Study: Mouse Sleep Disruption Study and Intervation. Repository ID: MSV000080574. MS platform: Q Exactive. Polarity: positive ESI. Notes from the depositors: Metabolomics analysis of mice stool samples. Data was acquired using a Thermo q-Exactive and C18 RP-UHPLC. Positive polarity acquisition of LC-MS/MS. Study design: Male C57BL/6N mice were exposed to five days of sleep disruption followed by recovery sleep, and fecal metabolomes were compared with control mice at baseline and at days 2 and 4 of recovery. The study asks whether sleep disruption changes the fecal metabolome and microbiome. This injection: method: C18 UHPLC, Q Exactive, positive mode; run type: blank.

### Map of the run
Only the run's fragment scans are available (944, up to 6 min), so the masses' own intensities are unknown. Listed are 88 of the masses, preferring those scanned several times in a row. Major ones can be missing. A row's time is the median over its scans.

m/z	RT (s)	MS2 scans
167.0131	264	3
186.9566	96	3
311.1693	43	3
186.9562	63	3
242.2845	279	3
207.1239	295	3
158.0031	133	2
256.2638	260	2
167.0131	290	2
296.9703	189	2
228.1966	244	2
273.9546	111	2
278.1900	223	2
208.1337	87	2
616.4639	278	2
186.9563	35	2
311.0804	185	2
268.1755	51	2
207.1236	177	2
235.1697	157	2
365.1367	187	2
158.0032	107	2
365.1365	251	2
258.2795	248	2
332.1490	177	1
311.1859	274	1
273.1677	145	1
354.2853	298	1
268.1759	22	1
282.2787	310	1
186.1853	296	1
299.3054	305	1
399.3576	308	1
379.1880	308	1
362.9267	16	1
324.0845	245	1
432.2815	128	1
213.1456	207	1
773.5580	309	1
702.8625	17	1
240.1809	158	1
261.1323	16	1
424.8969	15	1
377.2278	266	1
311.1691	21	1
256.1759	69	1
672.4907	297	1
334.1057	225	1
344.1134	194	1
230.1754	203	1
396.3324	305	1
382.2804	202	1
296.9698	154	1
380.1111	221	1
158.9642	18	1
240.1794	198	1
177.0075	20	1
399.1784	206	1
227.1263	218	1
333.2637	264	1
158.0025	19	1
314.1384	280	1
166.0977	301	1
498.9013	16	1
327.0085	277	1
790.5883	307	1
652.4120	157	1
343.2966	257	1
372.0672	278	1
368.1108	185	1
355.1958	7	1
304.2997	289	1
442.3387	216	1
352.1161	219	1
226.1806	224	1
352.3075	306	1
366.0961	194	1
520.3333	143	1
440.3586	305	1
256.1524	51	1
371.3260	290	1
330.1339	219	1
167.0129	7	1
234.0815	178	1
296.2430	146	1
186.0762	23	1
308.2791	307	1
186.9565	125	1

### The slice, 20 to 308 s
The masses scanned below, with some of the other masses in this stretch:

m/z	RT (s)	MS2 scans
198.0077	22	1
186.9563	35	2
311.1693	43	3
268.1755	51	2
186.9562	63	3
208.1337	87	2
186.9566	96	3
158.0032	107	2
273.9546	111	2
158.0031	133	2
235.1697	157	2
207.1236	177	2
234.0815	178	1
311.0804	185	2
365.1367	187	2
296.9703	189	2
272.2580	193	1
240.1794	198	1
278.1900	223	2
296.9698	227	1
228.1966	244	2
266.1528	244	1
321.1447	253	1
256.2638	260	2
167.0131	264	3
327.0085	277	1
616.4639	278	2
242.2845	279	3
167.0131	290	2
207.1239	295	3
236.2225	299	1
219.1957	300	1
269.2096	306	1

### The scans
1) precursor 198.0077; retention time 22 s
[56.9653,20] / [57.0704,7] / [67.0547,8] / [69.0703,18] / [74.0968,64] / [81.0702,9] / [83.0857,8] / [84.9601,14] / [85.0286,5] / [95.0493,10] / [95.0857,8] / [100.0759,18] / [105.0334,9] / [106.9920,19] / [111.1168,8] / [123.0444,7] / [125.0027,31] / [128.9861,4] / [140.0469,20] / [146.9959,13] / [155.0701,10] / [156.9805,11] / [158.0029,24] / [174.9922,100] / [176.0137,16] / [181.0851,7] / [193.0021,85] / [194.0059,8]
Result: Reads as calcium adduct ion (CaC6H8NO4+). (p = 0.63)

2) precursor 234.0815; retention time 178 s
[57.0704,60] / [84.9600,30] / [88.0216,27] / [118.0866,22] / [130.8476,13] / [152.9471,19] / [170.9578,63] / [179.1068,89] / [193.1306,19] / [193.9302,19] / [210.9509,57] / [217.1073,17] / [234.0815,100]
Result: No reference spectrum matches. No formula scored well. By mass alone: 118.0866 C5H12NO2+, 57.0704 C4H9+.

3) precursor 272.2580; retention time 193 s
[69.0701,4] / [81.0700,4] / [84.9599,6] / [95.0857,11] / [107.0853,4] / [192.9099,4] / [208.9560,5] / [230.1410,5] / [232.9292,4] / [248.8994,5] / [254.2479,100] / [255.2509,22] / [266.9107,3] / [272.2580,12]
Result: Likely formula C16H33NO2 ([M+H]+, ion C16H34NO2+). (p = 0.88).
Peak assignments: 81.0700 C6H9+; 95.0857 C7H11+; 254.2479 C16H32NO+; 272.2580 precursor

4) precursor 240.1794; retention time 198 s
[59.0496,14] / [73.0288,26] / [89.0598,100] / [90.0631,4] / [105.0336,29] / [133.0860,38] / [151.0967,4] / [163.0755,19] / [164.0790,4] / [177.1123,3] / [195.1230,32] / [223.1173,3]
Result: Ion formula probably C10H26NO5+. (p = 0.68). Likely class: Organooxygen compounds.
Chance of each structure for C10H22O5 [M+NH4]+: 3,6,9,12-Tetraoxatetradecan-1-ol, CCOCCOCCOCCOCCO, p=0.26; Tetraglyme, COCCOCCOCCOCCOC, p=0.05; none of these, p=0.69
Peak assignments: 59.0496 C3H7O+; 73.0288 C3H5O2+; 89.0598 C4H9O2+; 195.1230 C8H19O5+

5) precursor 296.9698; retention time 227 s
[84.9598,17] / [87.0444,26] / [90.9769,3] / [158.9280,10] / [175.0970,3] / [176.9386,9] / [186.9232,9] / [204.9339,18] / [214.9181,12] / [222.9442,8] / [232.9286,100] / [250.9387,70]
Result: Reads as inorganic or metal-containing ion. (p = 0.80)

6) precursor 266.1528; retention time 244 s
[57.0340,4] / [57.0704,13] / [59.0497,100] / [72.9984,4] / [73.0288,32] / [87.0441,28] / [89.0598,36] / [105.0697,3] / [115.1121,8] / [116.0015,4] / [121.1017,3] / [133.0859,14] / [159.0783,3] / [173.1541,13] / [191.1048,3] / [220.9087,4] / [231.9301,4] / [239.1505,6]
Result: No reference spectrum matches. Ranked ion formulas (unconfirmed): C10H24N3O3S+ 0.45. By mass alone: 173.1541 C10H21O2+, 115.1121 C7H15O+, 89.0598 C4H9O2+, 87.0441 C4H7O2+, 73.0288 C3H5O2+, 59.0497 C3H7O+, 57.0704 C4H9+. Often a marker: 89.0598 (polyethylene glycol unit); isomers are possible.

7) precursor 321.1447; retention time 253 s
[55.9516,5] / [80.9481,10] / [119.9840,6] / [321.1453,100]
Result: Ion formula probably C16H21N2O5+.

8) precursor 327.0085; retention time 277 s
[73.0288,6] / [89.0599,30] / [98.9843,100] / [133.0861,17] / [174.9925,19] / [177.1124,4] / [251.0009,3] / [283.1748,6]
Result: Composition C9H19Cl3O4P+; not identified further. (p = 0.96). Likely class: Organic phosphoric acids and derivatives. A better scan would help confirm this.
Chance of each structure for C9H18Cl3O4P [M+H]+: Tris(1-chloro-2-propyl)phosphate, CC(CCl)OP(=O)(OC(C)CCl)OC(C)CCl, p=0.25; bis(1-chloropropan-2-yl) 2-chloropropyl phosphate, CC(Cl)COP(=O)(OC(C)CCl)OC(C)CCl, p=0.04; Tris(2-chloropropyl) phosphate, CC(Cl)COP(=O)(OCC(C)Cl)OCC(C)Cl, p=0.03; none of these, p=0.68

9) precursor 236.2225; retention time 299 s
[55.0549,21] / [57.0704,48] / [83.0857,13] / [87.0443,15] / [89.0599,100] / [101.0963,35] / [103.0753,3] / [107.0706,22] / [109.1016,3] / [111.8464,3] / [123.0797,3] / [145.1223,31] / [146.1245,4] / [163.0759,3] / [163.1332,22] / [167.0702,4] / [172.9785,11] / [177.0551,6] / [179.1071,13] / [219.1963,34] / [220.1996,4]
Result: Likely 1-[2-(2-butoxyethoxy)ethoxy]butane, CCCCOCCOCCOCCCC (C12H26O3, [M+NH4]+). (p = 0.75). Likely class: Organooxygen compounds.
Chance of each structure for C12H26O3 [M+NH4]+: 1-[2-(2-butoxyethoxy)ethoxy]butane, CCCCOCCOCCOCCCC, p=0.75; none of these, p=0.25
Peak assignments: 55.0549 C4H7+; 57.0704 C4H9+; 83.0857 C6H11+; 87.0443 C4H7O2+; 101.0963 C6H13O+; 107.0706 C4H11O3+; 163.1332 C8H19O3+; 219.1963 C12H27O3+

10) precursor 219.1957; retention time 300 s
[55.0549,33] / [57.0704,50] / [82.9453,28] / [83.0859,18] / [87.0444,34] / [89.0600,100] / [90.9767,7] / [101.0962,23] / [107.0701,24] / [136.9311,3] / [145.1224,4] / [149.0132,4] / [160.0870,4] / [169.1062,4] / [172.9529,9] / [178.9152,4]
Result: Appears at about the same time as scan 9, and the two masses fit one molecule, C12H26O3, as [M+NH4]+ there and [M+H]+ here. Tentatively 1-[2-(2-butoxyethoxy)ethoxy]butane, CCCCOCCOCCOCCCC (C12H26O3, [M+H]+). (p = 0.69). Likely class: Organooxygen compounds.
Chance of each structure for C12H26O3 [M+H]+: 1-[2-(2-butoxyethoxy)ethoxy]butane, CCCCOCCOCCOCCCC, p=0.69; none of these, p=0.31
Peak assignments: 55.0549 C4H7+; 57.0704 C4H9+; 83.0859 C6H11+; 87.0444 C4H7O2+; 101.0962 C6H13O+; 107.0701 C4H11O3+; 145.1224 C8H17O2+

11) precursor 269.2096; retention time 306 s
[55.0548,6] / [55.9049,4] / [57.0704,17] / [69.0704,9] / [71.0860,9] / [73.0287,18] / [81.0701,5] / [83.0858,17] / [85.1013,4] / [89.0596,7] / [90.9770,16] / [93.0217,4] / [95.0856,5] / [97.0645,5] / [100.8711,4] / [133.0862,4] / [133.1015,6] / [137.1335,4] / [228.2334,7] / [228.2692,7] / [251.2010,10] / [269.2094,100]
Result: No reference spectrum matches. No formula scored well. By mass alone: 133.0862 C6H13O3+, 95.0856 C7H11+, 89.0596 C4H9O2+, 85.1013 C6H13+, 83.0858 C6H11+, 81.0701 C6H9+, 73.0287 C3H5O2+, 71.0860 C5H11+, 69.0704 C5H9+, 57.0704 C4H9+, 55.0548 C4H7+. Often a marker: 133.0862 (polyethylene glycol unit), 89.0596 (polyethylene glycol unit); isomers are possible.

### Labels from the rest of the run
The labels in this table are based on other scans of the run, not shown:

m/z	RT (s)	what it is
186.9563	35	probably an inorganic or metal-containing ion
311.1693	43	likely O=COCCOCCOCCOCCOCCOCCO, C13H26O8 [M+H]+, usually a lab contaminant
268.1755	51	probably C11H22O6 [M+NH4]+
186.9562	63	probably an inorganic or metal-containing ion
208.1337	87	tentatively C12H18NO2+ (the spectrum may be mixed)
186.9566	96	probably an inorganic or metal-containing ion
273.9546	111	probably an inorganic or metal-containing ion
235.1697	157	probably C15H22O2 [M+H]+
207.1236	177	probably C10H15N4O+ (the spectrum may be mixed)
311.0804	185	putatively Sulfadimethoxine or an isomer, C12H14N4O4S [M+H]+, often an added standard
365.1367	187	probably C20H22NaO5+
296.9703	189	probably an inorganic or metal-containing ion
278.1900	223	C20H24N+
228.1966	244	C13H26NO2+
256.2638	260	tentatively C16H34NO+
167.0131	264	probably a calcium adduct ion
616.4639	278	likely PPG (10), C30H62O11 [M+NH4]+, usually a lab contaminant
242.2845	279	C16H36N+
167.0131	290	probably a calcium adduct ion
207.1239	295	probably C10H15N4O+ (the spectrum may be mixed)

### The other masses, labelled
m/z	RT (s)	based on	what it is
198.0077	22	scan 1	probably a calcium adduct ion
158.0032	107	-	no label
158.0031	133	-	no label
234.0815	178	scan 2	no label
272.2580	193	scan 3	probably C16H33NO2 [M+H]+
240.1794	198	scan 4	tentatively C10H26NO5+
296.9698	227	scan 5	probably an inorganic or metal-containing ion
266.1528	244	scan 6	no label
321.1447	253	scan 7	tentatively C16H21N2O5+
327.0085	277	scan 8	probably C9H19Cl3O4P+
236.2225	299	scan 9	likely 1-[2-(2-butoxyethoxy)ethoxy]butane, C12H26O3 [M+NH4]+, usually a lab contaminant
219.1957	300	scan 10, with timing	probably [M+H]+ of the molecule that gives 236.2225 (likely 1-[2-(2-butoxyethoxy)ethoxy]butane), usually a lab contaminant
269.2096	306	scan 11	no label

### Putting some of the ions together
- At 299 s, 2 masses probably come from one molecule, likely 1-[2-(2-butoxyethoxy)ethoxy]butane (C12H26O3), usually a lab contaminant: 236.2225 [M+NH4]+ and 219.1957 [M+H]+.